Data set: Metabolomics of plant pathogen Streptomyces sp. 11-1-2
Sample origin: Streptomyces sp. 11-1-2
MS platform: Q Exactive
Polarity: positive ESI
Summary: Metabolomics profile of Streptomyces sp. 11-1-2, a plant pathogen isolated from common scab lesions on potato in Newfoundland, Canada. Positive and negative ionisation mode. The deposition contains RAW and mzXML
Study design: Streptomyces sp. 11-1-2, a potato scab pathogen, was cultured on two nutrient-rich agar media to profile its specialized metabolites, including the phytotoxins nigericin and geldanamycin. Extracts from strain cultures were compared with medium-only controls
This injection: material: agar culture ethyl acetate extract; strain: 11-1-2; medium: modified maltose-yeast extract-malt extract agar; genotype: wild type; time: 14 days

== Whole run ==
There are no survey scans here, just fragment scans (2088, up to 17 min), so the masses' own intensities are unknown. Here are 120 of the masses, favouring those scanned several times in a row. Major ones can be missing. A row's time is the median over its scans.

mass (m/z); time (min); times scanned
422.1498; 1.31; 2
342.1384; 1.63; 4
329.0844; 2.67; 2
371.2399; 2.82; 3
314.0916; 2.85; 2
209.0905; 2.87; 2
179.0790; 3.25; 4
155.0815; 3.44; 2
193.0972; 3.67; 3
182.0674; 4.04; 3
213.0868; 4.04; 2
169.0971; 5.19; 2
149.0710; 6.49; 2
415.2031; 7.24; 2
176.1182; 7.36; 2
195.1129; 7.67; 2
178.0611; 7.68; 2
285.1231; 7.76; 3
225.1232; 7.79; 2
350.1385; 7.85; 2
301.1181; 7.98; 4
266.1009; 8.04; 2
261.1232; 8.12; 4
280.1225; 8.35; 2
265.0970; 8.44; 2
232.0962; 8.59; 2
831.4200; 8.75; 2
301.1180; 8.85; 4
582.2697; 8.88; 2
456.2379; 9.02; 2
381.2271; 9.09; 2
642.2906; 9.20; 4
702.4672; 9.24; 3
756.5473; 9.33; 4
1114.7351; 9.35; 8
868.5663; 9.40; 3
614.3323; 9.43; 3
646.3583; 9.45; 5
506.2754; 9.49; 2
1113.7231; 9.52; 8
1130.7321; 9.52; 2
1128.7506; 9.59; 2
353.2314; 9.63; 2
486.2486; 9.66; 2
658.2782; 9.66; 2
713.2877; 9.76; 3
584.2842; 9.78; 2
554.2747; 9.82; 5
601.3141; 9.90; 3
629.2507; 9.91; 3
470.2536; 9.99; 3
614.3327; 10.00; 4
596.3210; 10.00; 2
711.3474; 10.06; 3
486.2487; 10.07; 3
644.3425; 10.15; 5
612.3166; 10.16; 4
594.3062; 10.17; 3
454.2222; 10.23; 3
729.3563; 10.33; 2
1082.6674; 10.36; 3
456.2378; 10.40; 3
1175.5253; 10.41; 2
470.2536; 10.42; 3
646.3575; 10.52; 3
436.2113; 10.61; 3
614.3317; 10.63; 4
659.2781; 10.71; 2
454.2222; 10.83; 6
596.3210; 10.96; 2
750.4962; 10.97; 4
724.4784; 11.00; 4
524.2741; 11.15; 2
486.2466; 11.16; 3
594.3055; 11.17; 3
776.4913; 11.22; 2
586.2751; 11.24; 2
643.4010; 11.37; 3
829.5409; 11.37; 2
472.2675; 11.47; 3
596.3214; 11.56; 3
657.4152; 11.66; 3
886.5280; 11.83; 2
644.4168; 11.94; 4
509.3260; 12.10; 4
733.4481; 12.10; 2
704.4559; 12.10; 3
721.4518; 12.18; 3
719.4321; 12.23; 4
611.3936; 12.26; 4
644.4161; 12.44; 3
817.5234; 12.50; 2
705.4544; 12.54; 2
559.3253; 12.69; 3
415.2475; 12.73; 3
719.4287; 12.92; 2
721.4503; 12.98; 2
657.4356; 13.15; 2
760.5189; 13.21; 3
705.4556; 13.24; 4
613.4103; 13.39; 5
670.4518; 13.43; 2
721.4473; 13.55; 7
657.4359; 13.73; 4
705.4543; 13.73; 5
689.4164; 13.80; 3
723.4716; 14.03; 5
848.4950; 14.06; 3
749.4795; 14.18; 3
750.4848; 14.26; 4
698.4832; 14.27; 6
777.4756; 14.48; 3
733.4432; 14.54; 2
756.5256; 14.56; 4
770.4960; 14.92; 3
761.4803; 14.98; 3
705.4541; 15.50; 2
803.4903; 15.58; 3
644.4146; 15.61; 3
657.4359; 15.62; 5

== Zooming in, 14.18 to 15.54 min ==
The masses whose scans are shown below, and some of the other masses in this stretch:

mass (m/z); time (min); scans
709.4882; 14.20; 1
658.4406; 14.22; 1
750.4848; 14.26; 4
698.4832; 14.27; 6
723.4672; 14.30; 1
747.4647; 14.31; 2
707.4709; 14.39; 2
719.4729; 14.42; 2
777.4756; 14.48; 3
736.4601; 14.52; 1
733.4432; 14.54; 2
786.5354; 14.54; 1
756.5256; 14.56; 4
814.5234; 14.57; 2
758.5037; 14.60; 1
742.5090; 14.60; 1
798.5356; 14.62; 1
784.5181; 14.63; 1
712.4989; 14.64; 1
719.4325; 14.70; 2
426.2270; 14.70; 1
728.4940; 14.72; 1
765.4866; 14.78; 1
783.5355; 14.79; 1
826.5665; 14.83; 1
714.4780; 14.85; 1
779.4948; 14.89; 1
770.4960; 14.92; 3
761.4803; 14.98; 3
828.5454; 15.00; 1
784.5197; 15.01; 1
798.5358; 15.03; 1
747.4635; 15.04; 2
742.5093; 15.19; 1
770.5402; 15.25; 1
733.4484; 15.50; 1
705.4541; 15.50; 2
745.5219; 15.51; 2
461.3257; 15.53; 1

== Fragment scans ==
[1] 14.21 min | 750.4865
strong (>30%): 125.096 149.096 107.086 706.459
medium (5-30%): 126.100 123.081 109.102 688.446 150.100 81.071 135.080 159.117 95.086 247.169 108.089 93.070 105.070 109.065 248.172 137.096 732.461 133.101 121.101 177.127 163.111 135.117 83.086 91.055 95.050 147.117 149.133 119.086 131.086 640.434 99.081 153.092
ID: Fragments with one fitting formula: 159.117 C12H15+, 153.092 C9H13O2+, 149.133 C11H17+, 149.096 C10H13O+, 147.117 C11H15+, 137.096 C9H13O+, 135.117 C10H15+, 135.080 C9H11O+, 133.101 C10H13+, 131.086 C10H11+, 125.096 C8H13O+, 123.081 C8H11O+, 121.101 C9H13+, 119.086 C9H11+, 109.102 C8H13+, 109.065 C7H9O+, 107.086 C8H11+, 105.070 C8H9+, 95.086 C7H11+, 93.070 C7H9+, 91.055 C7H7+, 83.086 C6H11+, 81.071 C6H9+.

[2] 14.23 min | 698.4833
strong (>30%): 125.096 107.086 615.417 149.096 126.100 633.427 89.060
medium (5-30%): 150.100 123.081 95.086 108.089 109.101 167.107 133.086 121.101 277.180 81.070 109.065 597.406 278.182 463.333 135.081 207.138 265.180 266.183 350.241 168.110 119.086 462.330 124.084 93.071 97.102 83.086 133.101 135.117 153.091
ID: Ion formula probably C38H68NO10+. Estimated probability 0.87.
Assigned peaks:
  m/z 81.070 C6H9+
  m/z 83.086 C6H11+
  m/z 93.071 C7H9+
  m/z 95.086 C7H11+
  m/z 97.102 C7H13+
  m/z 107.086 C8H11+
  m/z 109.065 C7H9O+
  m/z 109.101 C8H13+
  m/z 119.086 C9H11+
  m/z 121.101 C9H13+
  m/z 123.081 C8H11O+
  m/z 125.096 C8H13O+
  m/z 133.101 C10H13+
  m/z 135.081 C9H11O+
  m/z 135.117 C10H15+
  m/z 149.096 C10H13O+
  m/z 153.091 C9H13O2+
  m/z 167.107 C10H15O2+
  m/z 207.138 C13H19O2+
  m/z 265.180 C16H25O3+
  m/z 277.180 C17H25O3+
  m/z 597.406 C36H55NO6+•
  m/z 633.427 C36H59NO8+•

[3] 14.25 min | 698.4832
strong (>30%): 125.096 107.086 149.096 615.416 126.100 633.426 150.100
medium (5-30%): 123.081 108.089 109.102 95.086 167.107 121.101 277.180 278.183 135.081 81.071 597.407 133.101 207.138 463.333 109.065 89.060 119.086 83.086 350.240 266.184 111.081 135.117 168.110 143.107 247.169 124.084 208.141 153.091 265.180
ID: Ion formula probably C38H68NO10+. Estimated probability 0.87.
Assigned peaks:
  m/z 81.071 C6H9+
  m/z 83.086 C6H11+
  m/z 95.086 C7H11+
  m/z 107.086 C8H11+
  m/z 109.065 C7H9O+
  m/z 109.102 C8H13+
  m/z 111.081 C7H11O+
  m/z 119.086 C9H11+
  m/z 121.101 C9H13+
  m/z 123.081 C8H11O+
  m/z 125.096 C8H13O+
  m/z 133.101 C10H13+
  m/z 135.081 C9H11O+
  m/z 135.117 C10H15+
  m/z 143.107 C8H15O2+
  m/z 149.096 C10H13O+
  m/z 153.091 C9H13O2+
  m/z 167.107 C10H15O2+
  m/z 207.138 C13H19O2+
  m/z 247.169 C16H23O2+
  m/z 265.180 C16H25O3+
  m/z 277.180 C17H25O3+
  m/z 615.416 C36H57NO7+•
  m/z 633.426 C36H59NO8+•

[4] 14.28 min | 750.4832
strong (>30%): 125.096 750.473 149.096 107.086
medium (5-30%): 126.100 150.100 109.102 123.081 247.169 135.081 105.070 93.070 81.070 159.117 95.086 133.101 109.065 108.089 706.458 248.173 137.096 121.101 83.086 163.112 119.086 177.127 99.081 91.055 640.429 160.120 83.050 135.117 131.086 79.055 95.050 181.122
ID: Fragments with one fitting formula: 163.112 C11H15O+, 159.117 C12H15+, 149.096 C10H13O+, 137.096 C9H13O+, 135.117 C10H15+, 135.081 C9H11O+, 133.101 C10H13+, 131.086 C10H11+, 125.096 C8H13O+, 123.081 C8H11O+, 121.101 C9H13+, 119.086 C9H11+, 109.102 C8H13+, 109.065 C7H9O+, 107.086 C8H11+, 105.070 C8H9+, 99.081 C6H11O+, 95.086 C7H11+, 95.050 C6H7O+, 93.070 C7H9+, 91.055 C7H7+, 83.086 C6H11+, 83.050 C5H7O+, 81.070 C6H9+, 79.055 C6H7+. Candidate ion formulas, none certain: C34H72NO16+, score 0.12.

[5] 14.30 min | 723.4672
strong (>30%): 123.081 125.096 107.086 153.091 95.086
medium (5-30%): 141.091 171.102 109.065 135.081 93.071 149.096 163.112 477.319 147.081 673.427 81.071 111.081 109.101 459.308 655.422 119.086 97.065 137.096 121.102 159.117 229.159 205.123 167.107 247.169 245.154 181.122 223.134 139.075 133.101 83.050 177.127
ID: Ion formula probably C40H67O11+. Estimated probability 0.59.
Assigned peaks:
  m/z 81.071 C6H9+
  m/z 83.050 C5H7O+
  m/z 93.071 C7H9+
  m/z 95.086 C7H11+
  m/z 97.065 C6H9O+
  m/z 107.086 C8H11+
  m/z 109.065 C7H9O+
  m/z 109.101 C8H13+
  m/z 111.081 C7H11O+
  m/z 119.086 C9H11+
  m/z 121.102 C9H13+
  m/z 123.081 C8H11O+
  m/z 125.096 C8H13O+
  m/z 133.101 C10H13+
  m/z 135.081 C9H11O+
  m/z 137.096 C9H13O+
  m/z 139.075 C8H11O2+
  m/z 141.091 C8H13O2+
  m/z 147.081 C10H11O+
  m/z 149.096 C10H13O+
  m/z 153.091 C9H13O2+
  m/z 159.117 C12H15+
  m/z 163.112 C11H15O+
  m/z 167.107 C10H15O2+
  m/z 171.102 C9H15O3+
  m/z 177.127 C12H17O+
  m/z 181.122 C11H17O2+
  m/z 205.123 C13H17O2+
  m/z 223.134 C13H19O3+
  m/z 229.159 C16H21O+
  m/z 245.154 C16H21O2+
  m/z 655.422 C39H59O8+

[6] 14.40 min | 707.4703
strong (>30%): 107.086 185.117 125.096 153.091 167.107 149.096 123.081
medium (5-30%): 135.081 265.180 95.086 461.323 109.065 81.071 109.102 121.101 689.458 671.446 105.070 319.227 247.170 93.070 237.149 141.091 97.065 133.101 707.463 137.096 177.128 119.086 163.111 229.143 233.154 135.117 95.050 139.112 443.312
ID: C40H67O10+; most likely C40H66O10 as [M+H]+. No structure assigned. Estimated probability 0.74.
Ranked candidates:
  Nigericin, COC1CC(CC2CCC(C)C(C(C)C(=O)O)O2)OC2(OC(C)(C3CCC(C)(C4OC(C5OC(O)(CO)C(C)CC5C)CC4C)O3)CC2C)C1C as [M+H-H2O]+ (16%)
  COC1CC(CC2CCC(C)C(C(C)C(=O)O)O2)OC2(OC(C)(C3CCC(C)(C4OC(C5OC(C=O)C(C)CC5C)CC4C)O3)CC2C)C1C as [M+H]+ (5%)
  COC(=O)C(C)C1OC(CC2CC(O)C(C)C3(O2)OC(C)(C2CCC(C)(C4OC(C5OC(C=O)C(C)CC5C)CC4C)O2)CC3C)CCC1C as [M+H]+ (in silico) (4%)
  none of these (75%)
Assigned peaks:
  m/z 81.071 C6H9+
  m/z 93.070 C7H9+
  m/z 95.050 C6H7O+
  m/z 95.086 C7H11+
  m/z 97.065 C6H9O+
  m/z 105.070 C8H9+
  m/z 107.086 C8H11+
  m/z 109.065 C7H9O+
  m/z 109.102 C8H13+
  m/z 119.086 C9H11+
  m/z 121.101 C9H13+
  m/z 123.081 C8H11O+
  m/z 125.096 C8H13O+
  m/z 133.101 C10H13+
  m/z 135.081 C9H11O+
  m/z 135.117 C10H15+
  m/z 137.096 C9H13O+
  m/z 139.112 C9H15O+
  m/z 141.091 C8H13O2+
  m/z 149.096 C10H13O+
  m/z 153.091 C9H13O2+
  m/z 167.107 C10H15O2+
  m/z 177.128 C12H17O+
  m/z 185.117 C10H17O3+
  m/z 233.154 C15H21O2+
  m/z 237.149 C14H21O3+
  m/z 247.170 C16H23O2+
  m/z 265.180 C16H25O3+
  m/z 319.227 C20H31O3+

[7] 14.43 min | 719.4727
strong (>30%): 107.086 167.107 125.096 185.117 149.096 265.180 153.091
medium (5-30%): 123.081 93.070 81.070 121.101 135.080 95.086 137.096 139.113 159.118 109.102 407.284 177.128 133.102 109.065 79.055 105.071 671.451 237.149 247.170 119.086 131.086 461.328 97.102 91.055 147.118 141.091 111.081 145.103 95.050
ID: Ion formula probably C41H67O10+. Estimated probability 0.65.
Assigned peaks:
  m/z 79.055 C6H7+
  m/z 81.070 C6H9+
  m/z 91.055 C7H7+
  m/z 93.070 C7H9+
  m/z 95.050 C6H7O+
  m/z 95.086 C7H11+
  m/z 97.102 C7H13+
  m/z 105.071 C8H9+
  m/z 107.086 C8H11+
  m/z 109.065 C7H9O+
  m/z 109.102 C8H13+
  m/z 111.081 C7H11O+
  m/z 119.086 C9H11+
  m/z 121.101 C9H13+
  m/z 123.081 C8H11O+
  m/z 125.096 C8H13O+
  m/z 131.086 C10H11+
  m/z 133.102 C10H13+
  m/z 135.080 C9H11O+
  m/z 137.096 C9H13O+
  m/z 139.113 C9H15O+
  m/z 141.091 C8H13O2+
  m/z 147.118 C11H15+
  m/z 149.096 C10H13O+
  m/z 153.091 C9H13O2+
  m/z 159.118 C12H15+
  m/z 167.107 C10H15O2+
  m/z 177.128 C12H17O+
  m/z 185.117 C10H17O3+
  m/z 237.149 C14H21O3+
  m/z 247.170 C16H23O2+
  m/z 265.180 C16H25O3+
  m/z 461.328 C28H45O5+

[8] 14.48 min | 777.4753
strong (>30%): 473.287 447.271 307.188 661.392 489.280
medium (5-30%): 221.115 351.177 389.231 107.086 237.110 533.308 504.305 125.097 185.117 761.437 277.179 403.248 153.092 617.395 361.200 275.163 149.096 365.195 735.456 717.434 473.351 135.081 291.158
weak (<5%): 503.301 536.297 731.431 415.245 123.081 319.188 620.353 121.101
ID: C41H70NaO12+; most likely C41H70O12 as [M+Na]+. No structure assigned. Estimated probability 0.85.
Assigned peaks:
  m/z 107.086 C8H11+
  m/z 123.081 C8H11O+
  m/z 125.097 C8H13O+
  m/z 135.081 C9H11O+
  m/z 149.096 C10H13O+
  m/z 153.092 C9H13O2+
  m/z 185.117 C10H17O3+
  m/z 221.115 C11H18NaO3+
  m/z 237.110 C11H18NaO4+
  m/z 275.163 C15H24NaO3+
  m/z 277.179 C15H26NaO3+
  m/z 291.158 C15H24NaO4+
  m/z 307.188 C16H28NaO4+
  m/z 361.200 C19H30NaO5+
  m/z 365.195 C18H30NaO6+
  m/z 389.231 C21H34NaO5+
  m/z 415.245 C23H36NaO5+
  m/z 447.271 C24H40NaO6+
  m/z 473.287 C26H42NaO6+
  m/z 503.301 C29H43O7+
  m/z 504.305 C27H45NaO7+•
  m/z 533.308 C28H46NaO8+
  m/z 661.392 C35H58NaO10+

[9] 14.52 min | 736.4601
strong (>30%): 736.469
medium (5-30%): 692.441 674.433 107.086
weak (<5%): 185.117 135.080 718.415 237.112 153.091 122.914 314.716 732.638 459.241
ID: Fragments with one fitting formula: 153.091 C9H13O2+, 107.086 C8H11+.

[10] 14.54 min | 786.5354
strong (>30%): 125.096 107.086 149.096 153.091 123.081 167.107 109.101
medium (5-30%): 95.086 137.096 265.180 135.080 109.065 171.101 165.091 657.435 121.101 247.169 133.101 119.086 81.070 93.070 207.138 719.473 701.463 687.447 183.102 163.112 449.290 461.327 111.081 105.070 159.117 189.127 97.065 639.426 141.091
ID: C42H76NO12+; most likely C42H72O12 as [M+NH4]+. No structure assigned. Estimated probability 0.99.
Assigned peaks:
  m/z 81.070 C6H9+
  m/z 93.070 C7H9+
  m/z 95.086 C7H11+
  m/z 97.065 C6H9O+
  m/z 105.070 C8H9+
  m/z 107.086 C8H11+
  m/z 109.065 C7H9O+
  m/z 109.101 C8H13+
  m/z 111.081 C7H11O+
  m/z 119.086 C9H11+
  m/z 121.101 C9H13+
  m/z 123.081 C8H11O+
  m/z 125.096 C8H13O+
  m/z 133.101 C10H13+
  m/z 135.080 C9H11O+
  m/z 137.096 C9H13O+
  m/z 141.091 C8H13O2+
  m/z 149.096 C10H13O+
  m/z 153.091 C9H13O2+
  m/z 159.117 C12H15+
  m/z 163.112 C11H15O+
  m/z 165.091 C10H13O2+
  m/z 167.107 C10H15O2+
  m/z 171.101 C9H15O3+
  m/z 183.102 C10H15O3+
  m/z 189.127 C13H17O+
  m/z 207.138 C13H19O2+
  m/z 247.169 C16H23O2+
  m/z 265.180 C16H25O3+
  m/z 449.290 C26H41O6+
  m/z 461.327 C28H45O5+
  m/z 639.426 C39H59O7+
  m/z 657.435 C39H61O8+
  m/z 687.447 C40H63O9+
  m/z 701.463 C41H65O9+
  m/z 719.473 C41H67O10+

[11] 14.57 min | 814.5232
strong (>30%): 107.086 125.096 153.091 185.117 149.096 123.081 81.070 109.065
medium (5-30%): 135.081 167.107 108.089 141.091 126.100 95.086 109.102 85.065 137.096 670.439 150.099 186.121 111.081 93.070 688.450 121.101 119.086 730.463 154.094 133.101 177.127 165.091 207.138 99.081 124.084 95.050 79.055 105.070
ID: Fragments with one fitting formula: 149.096 C10H13O+, 141.091 C8H13O2+, 137.096 C9H13O+, 135.081 C9H11O+, 133.101 C10H13+, 125.096 C8H13O+, 123.081 C8H11O+, 121.101 C9H13+, 119.086 C9H11+, 111.081 C7H11O+, 109.102 C8H13+, 109.065 C7H9O+, 107.086 C8H11+, 105.070 C8H9+, 99.081 C6H11O+, 95.086 C7H11+, 95.050 C6H7O+, 93.070 C7H9+, 85.065 C5H9O+, 81.070 C6H9+, 79.055 C6H7+.

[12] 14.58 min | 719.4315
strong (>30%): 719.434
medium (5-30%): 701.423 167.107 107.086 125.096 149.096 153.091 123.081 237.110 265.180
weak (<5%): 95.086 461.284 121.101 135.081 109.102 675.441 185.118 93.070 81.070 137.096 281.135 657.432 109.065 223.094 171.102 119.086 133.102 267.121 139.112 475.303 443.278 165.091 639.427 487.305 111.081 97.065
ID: Ion formula probably C38H64NaO11+. This ion alone may not settle the call. Estimated probability 0.65.
Assigned peaks:
  m/z 81.070 C6H9+
  m/z 93.070 C7H9+
  m/z 95.086 C7H11+
  m/z 97.065 C6H9O+
  m/z 107.086 C8H11+
  m/z 109.065 C7H9O+
  m/z 109.102 C8H13+
  m/z 111.081 C7H11O+
  m/z 119.086 C9H11+
  m/z 121.101 C9H13+
  m/z 123.081 C8H11O+
  m/z 125.096 C8H13O+
  m/z 133.102 C10H13+
  m/z 135.081 C9H11O+
  m/z 137.096 C9H13O+
  m/z 139.112 C9H15O+
  m/z 149.096 C10H13O+
  m/z 153.091 C9H13O2+
  m/z 165.091 C10H13O2+
  m/z 167.107 C10H15O2+
  m/z 171.102 C9H15O3+
  m/z 185.118 C10H17O3+
  m/z 223.094 C10H16NaO4+
  m/z 237.110 C11H18NaO4+
  m/z 265.180 C16H25O3+
  m/z 267.121 C12H20NaO5+
  m/z 443.278 C25H40NaO5+
  m/z 475.303 C26H44NaO6+
  m/z 639.427 C37H60NaO7+
  m/z 701.423 C38H62NaO10+
  m/z 719.434 precursor

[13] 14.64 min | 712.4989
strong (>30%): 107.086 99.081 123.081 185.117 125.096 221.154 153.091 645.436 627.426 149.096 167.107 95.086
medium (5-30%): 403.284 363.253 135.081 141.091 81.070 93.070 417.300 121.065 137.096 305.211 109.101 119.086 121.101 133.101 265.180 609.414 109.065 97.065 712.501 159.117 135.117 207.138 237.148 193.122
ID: C39H70NO10+; most likely C39H66O10 as [M+NH4]+. No structure assigned. Estimated probability 0.99.
Ranked candidates for C39H66O10 [M+NH4]+:
  COC1CC(CC2CCC(C)C(C(C)C(=O)O)O2)OC2(OC(C)(C3CCC(C)(C4OC(C5OC(O)C(C)CC5C)CC4C)O3)CC2C)C1C (11%)
  CC1CC(C)C(O)(CO)OC1C1CC(C)C(C2(C)CCC(C3(C)CC(C)C4(OC(CC5CCC(C)C(C(C)C(=O)O)O5)CCC4C)O3)O2)O1 (4%)
  none of these (85%)
Assigned peaks:
  m/z 81.070 C6H9+
  m/z 93.070 C7H9+
  m/z 95.086 C7H11+
  m/z 97.065 C6H9O+
  m/z 99.081 C6H11O+
  m/z 107.086 C8H11+
  m/z 109.065 C7H9O+
  m/z 109.101 C8H13+
  m/z 119.086 C9H11+
  m/z 121.065 C8H9O+
  m/z 121.101 C9H13+
  m/z 123.081 C8H11O+
  m/z 125.096 C8H13O+
  m/z 133.101 C10H13+
  m/z 135.081 C9H11O+
  m/z 135.117 C10H15+
  m/z 137.096 C9H13O+
  m/z 141.091 C8H13O2+
  m/z 149.096 C10H13O+
  m/z 153.091 C9H13O2+
  m/z 159.117 C12H15+
  m/z 167.107 C10H15O2+
  m/z 185.117 C10H17O3+
  m/z 193.122 C12H17O2+
  m/z 207.138 C13H19O2+
  m/z 221.154 C14H21O2+
  m/z 237.148 C14H21O3+
  m/z 265.180 C16H25O3+
  m/z 305.211 C19H29O3+
  m/z 363.253 C22H35O4+
  m/z 403.284 C25H39O4+
  m/z 417.300 C26H41O4+
  m/z 609.414 C38H57O6+
  m/z 627.426 C38H59O7+
  m/z 645.436 C38H61O8+
  m/z 712.501 precursor

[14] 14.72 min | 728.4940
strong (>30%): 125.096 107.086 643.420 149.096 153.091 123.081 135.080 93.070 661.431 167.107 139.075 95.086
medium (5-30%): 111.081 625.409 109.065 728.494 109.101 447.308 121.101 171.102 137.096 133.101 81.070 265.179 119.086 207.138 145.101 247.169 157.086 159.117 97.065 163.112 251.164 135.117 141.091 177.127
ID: C39H70NO11+; most likely C39H66O11 as [M+NH4]+. No structure assigned. Estimated probability 0.97.
Assigned peaks:
  m/z 81.070 C6H9+
  m/z 93.070 C7H9+
  m/z 95.086 C7H11+
  m/z 97.065 C6H9O+
  m/z 107.086 C8H11+
  m/z 109.065 C7H9O+
  m/z 109.101 C8H13+
  m/z 111.081 C7H11O+
  m/z 119.086 C9H11+
  m/z 121.101 C9H13+
  m/z 123.081 C8H11O+
  m/z 125.096 C8H13O+
  m/z 133.101 C10H13+
  m/z 135.080 C9H11O+
  m/z 135.117 C10H15+
  m/z 137.096 C9H13O+
  m/z 139.075 C8H11O2+
  m/z 141.091 C8H13O2+
  m/z 145.101 C11H13+
  m/z 149.096 C10H13O+
  m/z 153.091 C9H13O2+
  m/z 157.086 C8H13O3+
  m/z 159.117 C12H15+
  m/z 163.112 C11H15O+
  m/z 167.107 C10H15O2+
  m/z 171.102 C9H15O3+
  m/z 177.127 C12H17O+
  m/z 207.138 C13H19O2+
  m/z 247.169 C16H23O2+
  m/z 265.179 C16H25O3+
  m/z 643.420 C38H59O8+
  m/z 661.431 C38H61O9+
  m/z 728.494 precursor

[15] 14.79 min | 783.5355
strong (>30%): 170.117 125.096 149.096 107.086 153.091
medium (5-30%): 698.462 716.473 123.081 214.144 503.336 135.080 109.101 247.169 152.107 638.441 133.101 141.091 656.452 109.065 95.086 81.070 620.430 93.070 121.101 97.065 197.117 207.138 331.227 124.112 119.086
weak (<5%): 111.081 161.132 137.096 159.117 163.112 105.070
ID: C42H75N2O11+; most likely C42H71NO11 as [M+NH4]+. No structure assigned. Estimated probability 0.99.
Ranked candidates for C42H71NO11 [M+NH4]+:
  COC1CC(CC2CCC(C)C(C(C)C(N)=O)O2)OC2(OC(C)(C3CCC(C)(C4OC(C5OC(O)(COC(C)=O)C(C)CC5C)CC4C)O3)CC2C)C1C (in silico) (12%)
  none of these (88%)
Assigned peaks:
  m/z 81.070 C6H9+
  m/z 93.070 C7H9+
  m/z 95.086 C7H11+
  m/z 97.065 C6H9O+
  m/z 105.070 C8H9+
  m/z 107.086 C8H11+
  m/z 109.065 C7H9O+
  m/z 109.101 C8H13+
  m/z 111.081 C7H11O+
  m/z 119.086 C9H11+
  m/z 121.101 C9H13+
  m/z 123.081 C8H11O+
  m/z 124.112 C8H14N+
  m/z 125.096 C8H13O+
  m/z 133.101 C10H13+
  m/z 135.080 C9H11O+
  m/z 137.096 C9H13O+
  m/z 141.091 C8H13O2+
  m/z 149.096 C10H13O+
  m/z 152.107 C9H14NO+
  m/z 153.091 C9H13O2+
  m/z 159.117 C12H15+
  m/z 161.132 C12H17+
  m/z 163.112 C11H15O+
  m/z 170.117 C9H16NO2+
  m/z 197.117 C11H17O3+
  m/z 207.138 C13H19O2+
  m/z 214.144 C11H20NO3+
  m/z 247.169 C16H23O2+
  m/z 331.227 C21H31O3+
  m/z 503.336 C30H47O6+
  m/z 638.441 C39H60NO6+
  m/z 656.452 C39H62NO7+
  m/z 698.462 C41H64NO8+
  m/z 716.473 C41H66NO9+

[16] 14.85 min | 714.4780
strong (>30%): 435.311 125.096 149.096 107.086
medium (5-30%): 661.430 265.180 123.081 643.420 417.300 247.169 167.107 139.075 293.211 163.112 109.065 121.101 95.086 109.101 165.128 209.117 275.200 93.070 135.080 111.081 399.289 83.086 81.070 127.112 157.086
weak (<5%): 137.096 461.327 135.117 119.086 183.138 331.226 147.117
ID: C38H68NO11+; most likely C38H64O11 as [M+NH4]+. No structure assigned. Estimated probability 1.00.
Assigned peaks:
  m/z 81.070 C6H9+
  m/z 83.086 C6H11+
  m/z 93.070 C7H9+
  m/z 95.086 C7H11+
  m/z 107.086 C8H11+
  m/z 109.065 C7H9O+
  m/z 109.101 C8H13+
  m/z 111.081 C7H11O+
  m/z 119.086 C9H11+
  m/z 121.101 C9H13+
  m/z 123.081 C8H11O+
  m/z 125.096 C8H13O+
  m/z 127.112 C8H15O+
  m/z 135.080 C9H11O+
  m/z 135.117 C10H15+
  m/z 137.096 C9H13O+
  m/z 139.075 C8H11O2+
  m/z 147.117 C11H15+
  m/z 149.096 C10H13O+
  m/z 157.086 C8H13O3+
  m/z 163.112 C11H15O+
  m/z 165.128 C11H17O+
  m/z 167.107 C10H15O2+
  m/z 183.138 C11H19O2+
  m/z 209.117 C12H17O3+
  m/z 247.169 C16H23O2+
  m/z 265.180 C16H25O3+
  m/z 275.200 C18H27O2+
  m/z 293.211 C18H29O3+
  m/z 417.300 C26H41O4+
  m/z 435.311 C26H43O5+
  m/z 461.327 C28H45O5+
  m/z 643.420 C38H59O8+
  m/z 661.430 C38H61O9+

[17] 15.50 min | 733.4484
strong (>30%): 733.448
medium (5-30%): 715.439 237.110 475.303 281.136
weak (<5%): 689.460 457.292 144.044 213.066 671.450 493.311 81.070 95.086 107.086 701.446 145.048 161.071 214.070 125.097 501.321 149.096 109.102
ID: C39H66NaO11+; most likely C39H66O11 as [M+Na]+. No structure assigned. Estimated probability 0.97.
Ranked candidates for C39H66O11 [M+Na]+:
  O-Demethylabierixin, CC(=CC(C)C(=O)O)CCC(O)CC1CC(O)C(C)C2(O1)OC(C)(C1CCC(C)(C3OC(C4OC(O)(CO)C(C)CC4C)CC3C)O1)CC2C (19%)
  CC1CC(C)C(O)(CO)OC1C1CC(C)C(C2(C)CCC(C3(C)CC(C)C4(OC(CC5CCC(C)C(C(C)C(=O)O)O5)CC(O)C4C)O3)O2)O1 (in silico) (14%)
  none of these (67%)
Assigned peaks:
  m/z 81.070 C6H9+
  m/z 95.086 C7H11+
  m/z 107.086 C8H11+
  m/z 237.110 C11H18NaO4+
  m/z 281.136 C13H22NaO5+
  m/z 457.292 C26H42NaO5+
  m/z 475.303 C26H44NaO6+
  m/z 671.450 C38H64NaO8+
  m/z 689.460 C38H66NaO9+
  m/z 715.439 C39H64NaO10+
  m/z 733.448 precursor

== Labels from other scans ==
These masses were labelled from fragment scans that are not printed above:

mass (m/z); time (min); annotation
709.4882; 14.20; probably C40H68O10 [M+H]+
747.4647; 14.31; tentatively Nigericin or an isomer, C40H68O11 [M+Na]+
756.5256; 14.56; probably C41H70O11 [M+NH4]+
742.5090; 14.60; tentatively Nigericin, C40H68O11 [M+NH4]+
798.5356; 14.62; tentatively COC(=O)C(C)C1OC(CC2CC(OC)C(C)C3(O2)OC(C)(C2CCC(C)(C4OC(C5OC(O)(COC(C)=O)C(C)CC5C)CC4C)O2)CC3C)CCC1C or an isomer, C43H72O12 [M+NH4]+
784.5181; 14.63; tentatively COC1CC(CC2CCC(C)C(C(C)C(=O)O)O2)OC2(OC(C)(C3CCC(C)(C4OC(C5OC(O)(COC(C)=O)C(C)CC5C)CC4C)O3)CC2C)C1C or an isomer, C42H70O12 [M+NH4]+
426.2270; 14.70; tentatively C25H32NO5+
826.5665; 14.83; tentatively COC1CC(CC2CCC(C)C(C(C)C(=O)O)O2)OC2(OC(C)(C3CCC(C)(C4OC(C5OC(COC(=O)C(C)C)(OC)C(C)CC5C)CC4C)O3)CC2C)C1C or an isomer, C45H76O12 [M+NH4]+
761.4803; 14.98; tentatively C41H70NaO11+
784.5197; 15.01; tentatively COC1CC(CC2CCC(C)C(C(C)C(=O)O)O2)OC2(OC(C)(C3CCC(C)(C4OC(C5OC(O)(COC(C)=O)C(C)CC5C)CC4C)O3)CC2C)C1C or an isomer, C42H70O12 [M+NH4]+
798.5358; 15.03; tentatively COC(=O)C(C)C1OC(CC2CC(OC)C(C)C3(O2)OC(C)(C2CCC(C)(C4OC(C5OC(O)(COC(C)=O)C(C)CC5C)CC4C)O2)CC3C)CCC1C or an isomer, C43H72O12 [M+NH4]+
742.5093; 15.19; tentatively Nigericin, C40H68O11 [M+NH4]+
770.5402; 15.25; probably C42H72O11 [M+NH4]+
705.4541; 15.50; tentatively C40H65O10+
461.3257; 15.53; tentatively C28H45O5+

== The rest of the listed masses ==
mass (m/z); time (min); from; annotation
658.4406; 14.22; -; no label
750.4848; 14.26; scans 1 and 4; no label
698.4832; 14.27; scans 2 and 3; tentatively C38H68NO10+
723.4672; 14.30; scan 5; tentatively C40H67O11+
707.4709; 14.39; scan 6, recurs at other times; probably C40H66O10 [M+H]+ (perhaps background, or a peak's tail)
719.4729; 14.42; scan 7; tentatively C41H67O10+
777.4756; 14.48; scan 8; probably C41H70O12 [M+Na]+
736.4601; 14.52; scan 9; no label
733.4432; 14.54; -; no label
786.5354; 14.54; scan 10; probably C42H72O12 [M+NH4]+
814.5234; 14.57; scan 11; no label
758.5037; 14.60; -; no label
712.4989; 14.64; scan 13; probably C39H66O10 [M+NH4]+
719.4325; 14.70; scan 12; tentatively C38H64NaO11+
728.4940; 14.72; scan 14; probably C39H66O11 [M+NH4]+
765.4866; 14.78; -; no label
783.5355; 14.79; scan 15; probably C42H71NO11 [M+NH4]+
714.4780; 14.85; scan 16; probably C38H64O11 [M+NH4]+
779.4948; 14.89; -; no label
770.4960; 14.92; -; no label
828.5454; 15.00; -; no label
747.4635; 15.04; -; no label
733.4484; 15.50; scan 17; probably C39H66O11 [M+Na]+
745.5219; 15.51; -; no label